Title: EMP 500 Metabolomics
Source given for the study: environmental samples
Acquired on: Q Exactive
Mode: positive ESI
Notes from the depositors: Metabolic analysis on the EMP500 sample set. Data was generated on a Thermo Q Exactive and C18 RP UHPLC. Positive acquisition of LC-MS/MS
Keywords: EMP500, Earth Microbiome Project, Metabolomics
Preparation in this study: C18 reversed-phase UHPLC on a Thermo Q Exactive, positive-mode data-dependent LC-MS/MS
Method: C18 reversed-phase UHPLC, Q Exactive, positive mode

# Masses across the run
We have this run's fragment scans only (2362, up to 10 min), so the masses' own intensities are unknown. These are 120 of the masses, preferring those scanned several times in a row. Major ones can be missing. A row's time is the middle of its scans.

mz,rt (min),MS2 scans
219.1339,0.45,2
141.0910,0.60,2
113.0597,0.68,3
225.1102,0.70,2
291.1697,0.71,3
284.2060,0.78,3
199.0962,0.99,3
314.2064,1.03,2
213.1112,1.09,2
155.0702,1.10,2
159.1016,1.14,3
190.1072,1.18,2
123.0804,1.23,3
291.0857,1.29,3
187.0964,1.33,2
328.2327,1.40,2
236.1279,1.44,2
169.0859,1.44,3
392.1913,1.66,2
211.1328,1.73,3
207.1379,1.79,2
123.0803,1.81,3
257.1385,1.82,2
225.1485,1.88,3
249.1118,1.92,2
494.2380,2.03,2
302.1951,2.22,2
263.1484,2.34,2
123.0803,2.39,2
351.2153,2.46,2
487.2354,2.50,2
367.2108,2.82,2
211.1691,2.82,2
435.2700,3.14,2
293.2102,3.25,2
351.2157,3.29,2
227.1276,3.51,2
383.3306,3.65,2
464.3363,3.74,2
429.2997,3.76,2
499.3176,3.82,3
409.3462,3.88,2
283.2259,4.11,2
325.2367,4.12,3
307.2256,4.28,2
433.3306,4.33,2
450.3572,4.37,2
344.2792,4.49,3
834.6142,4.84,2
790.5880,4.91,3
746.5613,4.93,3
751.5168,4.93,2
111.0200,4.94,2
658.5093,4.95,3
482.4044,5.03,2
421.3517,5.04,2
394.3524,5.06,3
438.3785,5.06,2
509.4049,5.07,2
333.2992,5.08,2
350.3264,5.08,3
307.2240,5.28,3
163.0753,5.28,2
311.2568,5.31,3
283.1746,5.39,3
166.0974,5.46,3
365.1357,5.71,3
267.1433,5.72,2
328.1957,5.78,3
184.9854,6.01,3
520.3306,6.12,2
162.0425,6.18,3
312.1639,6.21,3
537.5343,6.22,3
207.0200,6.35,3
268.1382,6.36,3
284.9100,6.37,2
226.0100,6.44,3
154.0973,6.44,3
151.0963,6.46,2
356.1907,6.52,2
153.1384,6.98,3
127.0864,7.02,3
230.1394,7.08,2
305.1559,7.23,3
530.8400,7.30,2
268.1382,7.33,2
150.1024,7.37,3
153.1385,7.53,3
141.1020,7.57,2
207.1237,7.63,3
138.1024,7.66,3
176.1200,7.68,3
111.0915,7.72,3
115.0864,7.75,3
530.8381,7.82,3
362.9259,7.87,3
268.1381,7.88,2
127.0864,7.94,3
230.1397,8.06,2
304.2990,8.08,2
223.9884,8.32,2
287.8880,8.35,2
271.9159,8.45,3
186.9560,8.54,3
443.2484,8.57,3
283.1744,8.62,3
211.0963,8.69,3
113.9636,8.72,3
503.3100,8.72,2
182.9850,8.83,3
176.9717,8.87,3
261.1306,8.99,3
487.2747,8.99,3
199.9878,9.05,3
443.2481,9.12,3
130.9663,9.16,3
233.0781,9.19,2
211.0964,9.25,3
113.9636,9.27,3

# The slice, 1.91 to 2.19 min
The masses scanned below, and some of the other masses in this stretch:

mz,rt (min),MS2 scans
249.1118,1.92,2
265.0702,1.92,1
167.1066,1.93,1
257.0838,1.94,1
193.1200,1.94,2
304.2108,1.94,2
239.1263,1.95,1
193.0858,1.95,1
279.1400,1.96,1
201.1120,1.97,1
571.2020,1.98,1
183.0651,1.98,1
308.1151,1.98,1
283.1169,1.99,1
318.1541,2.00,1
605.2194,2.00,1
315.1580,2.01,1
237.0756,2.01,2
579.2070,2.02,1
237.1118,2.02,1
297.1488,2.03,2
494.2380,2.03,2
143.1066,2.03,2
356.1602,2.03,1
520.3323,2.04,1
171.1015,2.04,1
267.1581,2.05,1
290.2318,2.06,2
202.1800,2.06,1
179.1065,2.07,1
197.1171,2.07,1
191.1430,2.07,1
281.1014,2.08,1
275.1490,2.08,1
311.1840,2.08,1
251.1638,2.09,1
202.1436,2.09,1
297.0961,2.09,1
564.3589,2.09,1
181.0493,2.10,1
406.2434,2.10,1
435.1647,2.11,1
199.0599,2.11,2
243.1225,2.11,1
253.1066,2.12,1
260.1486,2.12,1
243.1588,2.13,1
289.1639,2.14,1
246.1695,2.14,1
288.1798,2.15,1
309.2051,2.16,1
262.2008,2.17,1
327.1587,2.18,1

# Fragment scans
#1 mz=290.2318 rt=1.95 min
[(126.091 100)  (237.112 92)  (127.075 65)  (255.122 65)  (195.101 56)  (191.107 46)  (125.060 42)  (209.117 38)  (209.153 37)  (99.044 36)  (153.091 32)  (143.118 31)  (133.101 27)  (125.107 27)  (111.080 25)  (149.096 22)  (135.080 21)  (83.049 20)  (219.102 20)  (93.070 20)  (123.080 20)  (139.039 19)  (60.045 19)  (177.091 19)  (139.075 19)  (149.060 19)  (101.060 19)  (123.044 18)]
Best ion formula, uncertain: C15H32NO4+. This scan alone may not settle the call.
Peak formulas, by exact mass: 83.049: C5H7O+; 93.070: C7H9+; 99.044: C5H7O2+; 101.060: C5H9O2+; 111.080: C7H11O+; 123.044: C7H7O2+; 123.080: C8H11O+; 125.060: C7H9O2+; 127.075: C7H11O2+; 133.101: C10H13+; 135.080: C9H11O+; 139.075: C8H11O2+; 149.096: C10H13O+; 153.091: C9H13O2+; 209.153: C13H21O2+

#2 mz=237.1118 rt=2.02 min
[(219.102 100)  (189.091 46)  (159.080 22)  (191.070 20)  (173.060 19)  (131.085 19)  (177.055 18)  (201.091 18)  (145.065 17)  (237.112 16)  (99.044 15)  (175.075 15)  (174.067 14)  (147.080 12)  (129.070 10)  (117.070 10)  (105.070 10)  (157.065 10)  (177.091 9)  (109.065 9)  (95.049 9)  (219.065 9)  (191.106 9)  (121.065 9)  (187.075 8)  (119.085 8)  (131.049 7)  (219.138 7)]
The ion is C13H17O4+.
Peak formulas, by exact mass: 95.049: C6H7O+; 99.044: C5H7O2+; 105.070: C8H9+; 109.065: C7H9O+; 117.070: C9H9+; 119.085: C9H11+; 121.065: C8H9O+; 129.070: C10H9+; 131.049: C9H7O+; 131.085: C10H11+; 145.065: C10H9O+ loss of C3H8O3; 147.080: C10H11O+ loss of C3H6O3; 157.065: C11H9O+; 159.080: C11H11O+ loss of C2H6O3; 173.060: C11H9O2+; 174.067: C11H10O2+•; 175.075: C11H11O2+ loss of C2H6O2; 177.055: C10H9O3+ loss of C3H8O; 177.091: C11H13O2+ loss of C2H4O2; 187.075: C12H11O2+; 189.091: C12H13O2+ loss of CH4O2; 191.070: C11H11O3+ loss of C2H6O; 191.106: C12H15O2+ loss of CH2O2; 201.091: C13H13O2+ loss of 2 H2O; 219.102: C13H15O3+ loss of H2O; 237.112: C13H17O4+ precursor

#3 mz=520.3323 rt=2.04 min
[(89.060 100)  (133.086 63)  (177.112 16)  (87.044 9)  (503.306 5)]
[M+NH4]+ of undecaethylene glycol (C22H46O12); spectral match. OCCOCCOCCOCCOCCOCCOCCOCCOCCOCCOCCO.
Peak formulas, by exact mass: 87.044: C4H7O2+; 89.060: C4H9O2+; 133.086: C6H13O3+; 177.112: C8H17O4+; 503.306: C22H47O12+ loss of NH3

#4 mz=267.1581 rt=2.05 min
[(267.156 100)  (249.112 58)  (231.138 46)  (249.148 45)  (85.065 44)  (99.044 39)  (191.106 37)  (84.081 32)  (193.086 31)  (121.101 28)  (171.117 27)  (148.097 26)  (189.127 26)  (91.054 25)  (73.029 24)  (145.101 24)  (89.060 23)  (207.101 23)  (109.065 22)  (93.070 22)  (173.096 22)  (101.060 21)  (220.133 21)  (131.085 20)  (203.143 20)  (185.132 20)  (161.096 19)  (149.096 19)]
Precursor loses H2O to 249.148, 2 H2O to 231.138, CH2O2 + H2O to 203.143, C6H10O4 to 121.101. Low-mass fragments fit 149.096 C10H13O+, 145.101 C11H13+, 131.085 C10H11+, 121.101 C9H13+, 109.065 C7H9O+, 101.060 C5H9O2+, 99.044 C5H7O2+, 93.070 C7H9+, 91.054 C7H7+, 89.060 C4H9O2+, 85.065 C5H9O+, 84.081 C5H10N+, 73.029 C3H5O2+.

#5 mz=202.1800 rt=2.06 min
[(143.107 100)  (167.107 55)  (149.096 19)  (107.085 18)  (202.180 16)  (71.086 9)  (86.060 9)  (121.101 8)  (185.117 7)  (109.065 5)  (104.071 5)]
Likely Hexanoylcholine, CCCCCC(=O)OCC[N+](C)(C)C (C11H24NO2, [M]+).
Chance of each structure for C11H24NO2 [M]+: 0.71 Hexanoylcholine, CCCCCC(=O)OCC[N+](C)(C)C; 0.29 other
Peak formulas, by exact mass: 71.086: C5H11+; 86.060: C4H8NO+; 104.071: C4H10NO2+ loss of C7H14; 107.085: C8H11+; 109.065: C7H9O+; 121.101: C9H13+; 143.107: C8H15O2+ loss of C3H9N; 202.180: C11H24NO2+ precursor

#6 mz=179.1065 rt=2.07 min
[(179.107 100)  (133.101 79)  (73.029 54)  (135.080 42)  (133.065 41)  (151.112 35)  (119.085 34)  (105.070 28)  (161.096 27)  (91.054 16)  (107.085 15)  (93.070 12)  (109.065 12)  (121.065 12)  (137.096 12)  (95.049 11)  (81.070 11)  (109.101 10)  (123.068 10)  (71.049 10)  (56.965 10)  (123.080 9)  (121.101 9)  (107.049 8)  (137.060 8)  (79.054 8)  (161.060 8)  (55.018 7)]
The ion is C11H15O2+.
Peak formulas, by exact mass: 55.018: C3H3O+; 71.049: C4H7O+; 73.029: C3H5O2+; 79.054: C6H7+; 81.070: C6H9+ loss of C5H6O2; 91.054: C7H7+ loss of C4H8O2; 93.070: C7H9+ loss of C4H6O2; 95.049: C6H7O+ loss of C5H8O; 105.070: C8H9+ loss of C3H6O2; 107.049: C7H7O+ loss of C4H8O; 107.085: C8H11+ loss of C3H4O2; 109.065: C7H9O+ loss of C4H6O; 109.101: C8H13+ loss of C3H2O2; 119.085: C9H11+ loss of C2H4O2; 121.065: C8H9O+ loss of C3H6O; 121.101: C9H13+ loss of C2H2O2; 123.080: C8H11O+ loss of C3H4O; 133.065: C9H9O+ loss of C2H6O; 133.101: C10H13+ loss of CH2O2; 135.080: C9H11O+ loss of C2H4O; 137.060: C8H9O2+ loss of C3H6; 137.096: C9H13O+ loss of C2H2O; 151.112: C10H15O+ loss of CO; 161.096: C11H13O+ loss of H2O; 179.107: C11H15O2+ precursor

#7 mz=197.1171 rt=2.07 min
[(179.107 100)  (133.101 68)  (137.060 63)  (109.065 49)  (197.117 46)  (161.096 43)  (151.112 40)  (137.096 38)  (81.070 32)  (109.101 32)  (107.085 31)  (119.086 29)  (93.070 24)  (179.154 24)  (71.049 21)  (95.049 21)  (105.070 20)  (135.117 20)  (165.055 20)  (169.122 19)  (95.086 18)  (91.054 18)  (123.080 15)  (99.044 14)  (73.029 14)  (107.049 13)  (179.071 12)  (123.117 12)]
Formula C11H16O3, ion [M+H]+. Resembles Loliolide (CC1(C)CC(O)CC2(C)OC(=O)C=C12) but not peak for peak; possibly an isomer.
Peak formulas, by exact mass: 81.070: C6H9+; 91.054: C7H7+; 93.070: C7H9+; 95.049: C6H7O+; 95.086: C7H11+; 99.044: C5H7O2+ loss of C6H10O; 105.070: C8H9+ loss of C3H8O3; 107.085: C8H11+ loss of C3H6O3; 109.065: C7H9O+ loss of C4H8O2; 109.101: C8H13+ loss of C3H4O3; 119.086: C9H11+ loss of C2H6O3; 123.080: C8H11O+ loss of C3H6O2; 123.117: C9H15+ loss of C2H2O3; 133.101: C10H13+ loss of CH2O2 + H2O; 135.117: C10H15+ loss of CH2O3; 137.060: C8H9O2+ loss of C3H8O; 137.096: C9H13O+ loss of C2H4O2; 151.112: C10H15O+ loss of CH2O2; 161.096: C11H13O+ loss of 2 H2O; 169.122: C10H17O2+ loss of CO; 179.107: C11H15O2+ loss of H2O; 197.117: C11H17O3+ precursor

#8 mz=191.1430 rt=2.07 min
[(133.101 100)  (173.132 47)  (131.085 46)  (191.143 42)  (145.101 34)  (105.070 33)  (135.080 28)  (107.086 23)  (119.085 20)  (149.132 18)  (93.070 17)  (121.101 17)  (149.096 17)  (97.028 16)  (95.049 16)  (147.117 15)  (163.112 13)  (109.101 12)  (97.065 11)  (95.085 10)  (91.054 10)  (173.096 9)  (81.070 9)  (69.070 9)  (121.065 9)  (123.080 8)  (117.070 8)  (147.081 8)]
The ion is C13H19O+.
Peak formulas, by exact mass: 69.070: C5H9+; 81.070: C6H9+; 91.054: C7H7+; 93.070: C7H9+ loss of C6H10O; 95.049: C6H7O+ loss of C7H12; 95.085: C7H11+ loss of C6H8O; 97.065: C6H9O+ loss of C7H10; 105.070: C8H9+ loss of C5H10O; 107.086: C8H11+ loss of C5H8O; 109.101: C8H13+ loss of C5H6O; 117.070: C9H9+ loss of C4H10O; 119.085: C9H11+ loss of C4H8O; 121.065: C8H9O+ loss of C5H10; 121.101: C9H13+ loss of C4H6O; 123.080: C8H11O+ loss of C5H8; 131.085: C10H11+ loss of C3H8O; 133.101: C10H13+ loss of C3H6O; 135.080: C9H11O+ loss of C4H8; 145.101: C11H13+ loss of C2H6O; 147.081: C10H11O+ loss of C3H8; 147.117: C11H15+ loss of C2H4O; 149.096: C10H13O+ loss of C3H6; 149.132: C11H17+ loss of C2H2O; 163.112: C11H15O+ loss of C2H4; 173.132: C13H17+ loss of H2O; 191.143: C13H19O+ precursor

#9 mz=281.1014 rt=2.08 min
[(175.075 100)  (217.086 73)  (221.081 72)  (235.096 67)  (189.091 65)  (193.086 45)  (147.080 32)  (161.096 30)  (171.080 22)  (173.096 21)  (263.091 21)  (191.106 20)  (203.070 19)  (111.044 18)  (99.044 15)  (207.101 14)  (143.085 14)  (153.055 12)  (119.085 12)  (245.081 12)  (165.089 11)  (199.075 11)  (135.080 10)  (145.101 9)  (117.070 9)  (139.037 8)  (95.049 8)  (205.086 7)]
C14H17O6+; most likely C14H16O6 as [M+H]+. No structure assigned.
Peak formulas, by exact mass: 95.049: C6H7O+; 99.044: C5H7O2+; 111.044: C6H7O2+; 117.070: C9H9+; 119.085: C9H11+; 135.080: C9H11O+; 143.085: C11H11+; 145.101: C11H13+; 147.080: C10H11O+; 153.055: C8H9O3+; 161.096: C11H13O+; 171.080: C12H11O+; 173.096: C12H13O+; 175.075: C11H11O2+; 189.091: C12H13O2+ loss of C2H4O4; 191.106: C12H15O2+ loss of C2H2O4; 193.086: C11H13O3+ loss of C3H4O3; 199.075: C13H11O2+; 203.070: C12H11O3+ loss of C2H6O3; 205.086: C12H13O3+ loss of C2H4O3; 207.101: C12H15O3+ loss of C2H2O3; 217.086: C13H13O3+ loss of CH2O2 + H2O; 221.081: C12H13O4+ loss of C2H4O2; 235.096: C13H15O4+ loss of CH2O2; 245.081: C14H13O4+ loss of 2 H2O; 263.091: C14H15O5+ loss of H2O

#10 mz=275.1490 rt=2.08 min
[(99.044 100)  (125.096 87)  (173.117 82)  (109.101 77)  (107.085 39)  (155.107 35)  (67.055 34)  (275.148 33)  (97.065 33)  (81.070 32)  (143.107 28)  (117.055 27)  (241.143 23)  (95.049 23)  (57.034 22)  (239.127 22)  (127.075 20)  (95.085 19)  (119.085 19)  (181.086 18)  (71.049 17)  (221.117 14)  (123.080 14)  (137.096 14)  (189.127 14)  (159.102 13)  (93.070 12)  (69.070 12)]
C13H23O6+; most likely C13H22O6 as [M+H]+. No structure assigned.
Peak formulas, by exact mass: 57.034: C3H5O+; 67.055: C5H7+; 69.070: C5H9+; 71.049: C4H7O+; 81.070: C6H9+; 93.070: C7H9+; 95.049: C6H7O+; 95.085: C7H11+; 97.065: C6H9O+; 99.044: C5H7O2+; 107.085: C8H11+; 109.101: C8H13+; 117.055: C5H9O3+; 119.085: C9H11+; 123.080: C8H11O+; 125.096: C8H13O+; 127.075: C7H11O2+; 137.096: C9H13O+; 143.107: C8H15O2+; 155.107: C9H15O2+; 159.102: C8H15O3+; 173.117: C9H17O3+; 181.086: C10H13O3+; 221.117: C13H17O3+ loss of 3 H2O; 239.127: C13H19O4+ loss of 2 H2O; 275.148: C13H23O6+ precursor

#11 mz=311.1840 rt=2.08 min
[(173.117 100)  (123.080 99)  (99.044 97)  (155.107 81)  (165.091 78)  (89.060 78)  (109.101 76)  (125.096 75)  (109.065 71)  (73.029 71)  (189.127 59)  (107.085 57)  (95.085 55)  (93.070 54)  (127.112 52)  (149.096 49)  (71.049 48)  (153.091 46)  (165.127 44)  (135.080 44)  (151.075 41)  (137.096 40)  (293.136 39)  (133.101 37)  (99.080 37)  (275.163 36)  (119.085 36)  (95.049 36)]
Best ion formula, uncertain: C17H27O5+.
Peak formulas, by exact mass: 71.049: C4H7O+; 73.029: C3H5O2+; 93.070: C7H9+; 95.049: C6H7O+; 95.085: C7H11+; 99.044: C5H7O2+; 99.080: C6H11O+; 107.085: C8H11+; 109.065: C7H9O+; 109.101: C8H13+; 119.085: C9H11+; 123.080: C8H11O+; 125.096: C8H13O+; 127.112: C8H15O+; 133.101: C10H13+; 135.080: C9H11O+; 137.096: C9H13O+; 149.096: C10H13O+; 151.075: C9H11O2+; 153.091: C9H13O2+; 155.107: C9H15O2+; 165.091: C10H13O2+; 165.127: C11H17O+; 173.117: C9H17O3+; 189.127: C13H17O+

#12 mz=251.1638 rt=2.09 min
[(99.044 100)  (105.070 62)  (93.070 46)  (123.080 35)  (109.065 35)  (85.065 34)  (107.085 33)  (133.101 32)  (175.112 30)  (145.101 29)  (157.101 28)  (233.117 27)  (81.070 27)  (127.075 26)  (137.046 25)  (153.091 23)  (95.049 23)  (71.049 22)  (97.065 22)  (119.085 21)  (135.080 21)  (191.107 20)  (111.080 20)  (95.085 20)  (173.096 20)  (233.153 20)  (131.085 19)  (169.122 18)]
The ion is C15H23O3+.
Peak formulas, by exact mass: 71.049: C4H7O+; 81.070: C6H9+; 85.065: C5H9O+; 93.070: C7H9+; 95.049: C6H7O+; 95.085: C7H11+; 97.065: C6H9O+; 99.044: C5H7O2+; 105.070: C8H9+; 107.085: C8H11+; 109.065: C7H9O+; 111.080: C7H11O+; 119.085: C9H11+; 123.080: C8H11O+; 127.075: C7H11O2+; 131.085: C10H11+; 133.101: C10H13+; 135.080: C9H11O+; 145.101: C11H13+; 153.091: C9H13O2+ loss of C6H10O; 157.101: C12H13+; 169.122: C10H17O2+ loss of C5H6O; 173.096: C12H13O+; 175.112: C12H15O+ loss of C3H8O2; 191.107: C12H15O2+ loss of C3H8O; 233.153: C15H21O2+ loss of H2O

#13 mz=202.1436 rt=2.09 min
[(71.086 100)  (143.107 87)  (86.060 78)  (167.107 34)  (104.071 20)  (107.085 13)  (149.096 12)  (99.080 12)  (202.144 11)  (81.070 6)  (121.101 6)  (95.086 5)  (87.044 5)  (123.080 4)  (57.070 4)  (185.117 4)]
The ion is C10H20NO3+.
Peak formulas, by exact mass: 57.070: C4H9+; 71.086: C5H11+; 81.070: C6H9+; 86.060: C4H8NO+; 87.044: C4H7O2+; 95.086: C7H11+; 99.080: C6H11O+; 104.071: C4H10NO2+ loss of C6H10O; 107.085: C8H11+; 121.101: C9H13+; 123.080: C8H11O+; 143.107: C8H15O2+ loss of C2H5NO; 149.096: C10H13O+ loss of 2 H2O + NH3; 167.107: C10H15O2+ loss of H2O + NH3; 185.117: C10H17O3+ loss of NH3; 202.144: C10H20NO3+ precursor

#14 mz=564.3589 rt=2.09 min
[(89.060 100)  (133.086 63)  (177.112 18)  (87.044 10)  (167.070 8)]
Level 3: C24H50O13 | [M+NH4]+ | dodecaethylene glycol or isomer | O(CCOCCOCCOCCOCCOCCO)CCOCCOCCOCCOCCOCCO.
Peak formulas, by exact mass: 87.044: C4H7O2+; 89.060: C4H9O2+; 133.086: C6H13O3+; 177.112: C8H17O4+

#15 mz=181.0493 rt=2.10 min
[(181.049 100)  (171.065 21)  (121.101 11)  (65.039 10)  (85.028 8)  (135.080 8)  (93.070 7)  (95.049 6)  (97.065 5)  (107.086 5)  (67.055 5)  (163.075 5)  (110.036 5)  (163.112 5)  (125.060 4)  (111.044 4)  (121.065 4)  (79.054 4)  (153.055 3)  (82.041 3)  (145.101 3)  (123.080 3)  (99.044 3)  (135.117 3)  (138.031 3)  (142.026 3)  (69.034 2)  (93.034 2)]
Tentatively Syringic acid, COc1cc(C(=O)O)cc(OC)c1O (C9H10O5, [M+H-H2O]+).
Chance of each structure for C9H10O5 [M+H-H2O]+: 0.56 Syringic acid, COc1cc(C(=O)O)cc(OC)c1O; 0.05 3-Hydroxy-4,5-dimethoxybenzoic acid, COc1cc(C(=O)O)cc(O)c1OC; 0.39 other
Peak formulas, by exact mass: 65.039: C5H5+; 67.055: C5H7+; 69.034: C4H5O+; 79.054: C6H7+; 85.028: C4H5O2+ loss of C5H4O2; 93.034: C6H5O+ loss of C3H4O3; 93.070: C7H9+ loss of C2O4; 95.049: C6H7O+ loss of C3H2O3; 97.065: C6H9O+ loss of C3O3; 99.044: C5H7O2+ loss of C4H2O2; 110.036: C6H6O2+•; 111.044: C6H7O2+ loss of C3H2O2; 125.060: C7H9O2+ loss of C2O2; 138.031: C7H6O3+•; 142.026: C6H6O4+•; 153.055: C8H9O3+ loss of CO; 181.049: C9H9O4+ precursor

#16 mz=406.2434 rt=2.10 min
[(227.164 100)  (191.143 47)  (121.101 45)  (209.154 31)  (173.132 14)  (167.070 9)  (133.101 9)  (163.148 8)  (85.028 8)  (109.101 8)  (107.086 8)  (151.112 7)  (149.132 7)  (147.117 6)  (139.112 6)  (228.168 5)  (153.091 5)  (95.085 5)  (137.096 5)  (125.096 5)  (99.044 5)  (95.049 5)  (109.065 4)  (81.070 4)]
C19H36NO8+; most likely C19H32O8 as [M+NH4]+. No structure assigned.
Peak formulas, by exact mass: 81.070: C6H9+; 85.028: C4H5O2+; 95.049: C6H7O+; 95.085: C7H11+; 99.044: C5H7O2+; 107.086: C8H11+; 109.065: C7H9O+; 109.101: C8H13+; 121.101: C9H13+; 125.096: C8H13O+; 133.101: C10H13+; 137.096: C9H13O+; 139.112: C9H15O+; 147.117: C11H15+; 149.132: C11H17+; 151.112: C10H15O+; 153.091: C9H13O2+; 163.148: C12H19+; 167.070: C9H11O3+; 173.132: C13H17+; 191.143: C13H19O+; 209.154: C13H21O2+; 227.164: C13H23O3+

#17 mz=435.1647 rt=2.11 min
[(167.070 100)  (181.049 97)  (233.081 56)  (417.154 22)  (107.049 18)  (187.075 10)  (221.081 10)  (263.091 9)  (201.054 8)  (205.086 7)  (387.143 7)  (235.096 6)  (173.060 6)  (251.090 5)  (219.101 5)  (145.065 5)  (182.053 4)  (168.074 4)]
C22H27O9+; most likely C22H26O9 as [M+H]+. No structure assigned.
Chance of each structure for C22H26O9 [M+H]+: 0.45 Ciwujiatone, COc1cc(C(=O)C2COC(c3cc(OC)c(O)c(OC)c3)C2CO)cc(OC)c1O; 0.03 COc1cc(C2OCC3C2COC3(O)c2cc(OC)c(O)c(OC)c2)cc(OC)c1O (in silico); 0.52 other
Peak formulas, by exact mass: 107.049: C7H7O+; 145.065: C10H9O+; 167.070: C9H11O3+; 173.060: C11H9O2+; 181.049: C9H9O4+; 187.075: C12H11O2+; 201.054: C12H9O3+; 205.086: C12H13O3+; 219.101: C13H15O3+; 221.081: C12H13O4+; 233.081: C13H13O4+; 235.096: C13H15O4+; 251.090: C13H15O5+; 263.091: C14H15O5+; 387.143: C21H23O7+ loss of CH4O2; 417.154: C22H25O8+ loss of H2O

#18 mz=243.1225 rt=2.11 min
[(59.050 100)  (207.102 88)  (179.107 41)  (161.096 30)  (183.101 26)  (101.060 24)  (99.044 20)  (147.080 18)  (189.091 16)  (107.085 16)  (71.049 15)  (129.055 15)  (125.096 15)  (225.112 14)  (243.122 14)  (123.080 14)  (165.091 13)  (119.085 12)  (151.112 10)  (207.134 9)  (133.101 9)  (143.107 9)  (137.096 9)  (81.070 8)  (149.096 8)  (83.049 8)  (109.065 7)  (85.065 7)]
The ion is C12H19O5+.
Peak formulas, by exact mass: 59.050: C3H7O+; 71.049: C4H7O+; 81.070: C6H9+; 83.049: C5H7O+; 85.065: C5H9O+; 99.044: C5H7O2+; 101.060: C5H9O2+; 107.085: C8H11+; 109.065: C7H9O+; 119.085: C9H11+; 123.080: C8H11O+; 125.096: C8H13O+; 129.055: C6H9O3+; 133.101: C10H13+; 137.096: C9H13O+; 143.107: C8H15O2+; 147.080: C10H11O+; 149.096: C10H13O+ loss of C2H6O4; 151.112: C10H15O+ loss of C2H4O4; 161.096: C11H13O+; 165.091: C10H13O2+ loss of C2H6O3; 179.107: C11H15O2+ loss of CH2O2 + H2O; 183.101: C10H15O3+ loss of C2H4O2; 189.091: C12H13O2+ loss of 3 H2O; 207.102: C12H15O3+ loss of 2 H2O; 225.112: C12H17O4+ loss of H2O; 243.122: C12H19O5+ precursor

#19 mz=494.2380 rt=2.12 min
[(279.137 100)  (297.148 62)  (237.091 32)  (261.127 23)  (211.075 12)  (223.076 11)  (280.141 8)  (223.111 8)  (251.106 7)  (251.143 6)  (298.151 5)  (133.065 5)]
The ion is C25H36NO9+.
Peak formulas, by exact mass: 133.065: C9H9O+; 211.075: C14H11O2+; 223.076: C15H11O2+; 223.111: C16H15O+; 237.091: C16H13O2+; 251.106: C17H15O2+; 251.143: C18H19O+; 261.127: C19H17O+; 297.148: C19H21O3+

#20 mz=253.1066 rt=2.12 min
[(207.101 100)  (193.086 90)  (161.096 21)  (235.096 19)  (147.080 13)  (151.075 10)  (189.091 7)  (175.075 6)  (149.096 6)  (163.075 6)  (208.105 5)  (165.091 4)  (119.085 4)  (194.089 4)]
The ion is C13H17O5+.
Peak formulas, by exact mass: 119.085: C9H11+; 147.080: C10H11O+; 149.096: C10H13O+; 151.075: C9H11O2+; 161.096: C11H13O+ loss of C2H4O4; 163.075: C10H11O2+ loss of C3H6O3; 165.091: C10H13O2+ loss of C3H4O3; 175.075: C11H11O2+ loss of C2H6O3; 189.091: C12H13O2+ loss of CH2O2 + H2O; 193.086: C11H13O3+ loss of C2H4O2; 207.101: C12H15O3+ loss of CH2O2; 235.096: C13H15O4+ loss of H2O

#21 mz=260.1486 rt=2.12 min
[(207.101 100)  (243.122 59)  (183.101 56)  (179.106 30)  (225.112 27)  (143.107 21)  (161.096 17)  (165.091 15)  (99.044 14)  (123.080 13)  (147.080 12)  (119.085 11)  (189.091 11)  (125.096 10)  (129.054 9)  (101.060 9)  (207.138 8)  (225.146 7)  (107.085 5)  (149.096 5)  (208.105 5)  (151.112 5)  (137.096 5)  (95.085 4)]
C12H22NO5+; most likely C12H18O5 as [M+NH4]+. No structure assigned.
Peak formulas, by exact mass: 95.085: C7H11+; 99.044: C5H7O2+; 101.060: C5H9O2+; 107.085: C8H11+; 119.085: C9H11+; 123.080: C8H11O+; 125.096: C8H13O+; 129.054: C6H9O3+; 137.096: C9H13O+; 143.107: C8H15O2+; 147.080: C10H11O+; 149.096: C10H13O+; 151.112: C10H15O+; 161.096: C11H13O+; 165.091: C10H13O2+; 179.106: C11H15O2+; 183.101: C10H15O3+ loss of C2H7NO2; 189.091: C12H13O2+; 207.101: C12H15O3+ loss of 2 H2O + NH3; 225.112: C12H17O4+ loss of H2O + NH3; 243.122: C12H19O5+ loss of NH3

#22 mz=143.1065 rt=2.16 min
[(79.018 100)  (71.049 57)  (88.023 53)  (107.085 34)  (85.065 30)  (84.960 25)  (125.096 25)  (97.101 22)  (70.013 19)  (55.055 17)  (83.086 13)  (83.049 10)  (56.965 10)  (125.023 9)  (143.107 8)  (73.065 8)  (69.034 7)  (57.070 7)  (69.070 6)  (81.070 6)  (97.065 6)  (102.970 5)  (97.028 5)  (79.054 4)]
C8H15O2+; most likely C8H14O2 as [M+H]+. No structure assigned.
Peak formulas, by exact mass: 55.055: C4H7+ loss of C4H8O2; 57.070: C4H9+ loss of C4H6O2; 69.034: C4H5O+ loss of C4H10O; 69.070: C5H9+ loss of C3H6O2; 71.049: C4H7O+ loss of C4H8O; 73.065: C4H9O+ loss of C4H6O; 79.054: C6H7+; 81.070: C6H9+ loss of C2H6O2; 83.049: C5H7O+ loss of C3H8O; 83.086: C6H11+ loss of C2H4O2; 85.065: C5H9O+ loss of C3H6O; 97.065: C6H9O+ loss of C2H6O; 97.101: C7H13+ loss of CH2O2; 107.085: C8H11+ loss of 2 H2O; 125.096: C8H13O+ loss of H2O; 143.107: C8H15O2+ precursor

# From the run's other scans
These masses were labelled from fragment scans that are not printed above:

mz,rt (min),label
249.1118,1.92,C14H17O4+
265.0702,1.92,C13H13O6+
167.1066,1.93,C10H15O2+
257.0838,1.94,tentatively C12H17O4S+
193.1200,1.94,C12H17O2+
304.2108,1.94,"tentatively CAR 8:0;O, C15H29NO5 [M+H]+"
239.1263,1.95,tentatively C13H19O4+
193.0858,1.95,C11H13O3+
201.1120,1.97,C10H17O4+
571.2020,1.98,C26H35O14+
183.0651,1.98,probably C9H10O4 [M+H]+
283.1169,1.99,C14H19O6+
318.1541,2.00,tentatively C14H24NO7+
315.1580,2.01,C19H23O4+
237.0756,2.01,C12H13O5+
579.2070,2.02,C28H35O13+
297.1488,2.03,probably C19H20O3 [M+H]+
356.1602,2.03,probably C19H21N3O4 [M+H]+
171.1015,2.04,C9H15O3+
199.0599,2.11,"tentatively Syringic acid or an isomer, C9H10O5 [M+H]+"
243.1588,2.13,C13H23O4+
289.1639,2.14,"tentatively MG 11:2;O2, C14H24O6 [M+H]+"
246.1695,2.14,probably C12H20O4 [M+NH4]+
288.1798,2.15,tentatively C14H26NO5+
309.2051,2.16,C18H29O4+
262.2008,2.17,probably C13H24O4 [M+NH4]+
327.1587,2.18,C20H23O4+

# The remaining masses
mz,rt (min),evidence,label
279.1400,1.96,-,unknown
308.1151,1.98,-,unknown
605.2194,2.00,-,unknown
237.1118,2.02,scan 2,C13H17O4+
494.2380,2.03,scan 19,C25H36NO9+
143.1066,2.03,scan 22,probably C8H14O2 [M+H]+
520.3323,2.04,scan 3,"putatively undecaethylene glycol, C22H46O12 [M+NH4]+, usually a lab contaminant"
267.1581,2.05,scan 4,unknown
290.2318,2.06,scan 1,tentatively C15H32NO4+
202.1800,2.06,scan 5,"likely Hexanoylcholine, C11H24NO2 [M]+"
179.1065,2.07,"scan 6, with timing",probably [M+H-H2O]+ of the molecule that gives 197.1171 (tentatively Loliolide or an isomer)
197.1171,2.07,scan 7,"tentatively Loliolide or an isomer, C11H16O3 [M+H]+"
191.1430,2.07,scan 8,C13H19O+
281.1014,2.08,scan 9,probably C14H16O6 [M+H]+
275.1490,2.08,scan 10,probably C13H22O6 [M+H]+
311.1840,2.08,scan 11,tentatively C17H27O5+
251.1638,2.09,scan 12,C15H23O3+
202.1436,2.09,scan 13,C10H20NO3+
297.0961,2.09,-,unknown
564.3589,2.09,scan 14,"tentatively dodecaethylene glycol or an isomer, C24H50O13 [M+NH4]+, usually a lab contaminant"
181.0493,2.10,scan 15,"tentatively Syringic acid, C9H10O5 [M+H-H2O]+"
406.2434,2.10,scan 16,probably C19H32O8 [M+NH4]+
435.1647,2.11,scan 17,probably C22H26O9 [M+H]+
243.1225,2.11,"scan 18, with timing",probably [M+H]+ of the molecule that gives 260.1486 (C12H18O5)
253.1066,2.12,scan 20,C13H17O5+
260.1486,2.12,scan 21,probably C12H18O5 [M+NH4]+

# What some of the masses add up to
- At 2.07 min, 2 masses probably come from one molecule, tentatively Loliolide or an isomer (C11H16O3): 197.1171 [M+H]+ and 179.1065 [M+H-H2O]+.
- At 2.12 min, 2 masses probably come from one molecule, C12H18O5: 260.1486 [M+NH4]+ and 243.1225 [M+H]+.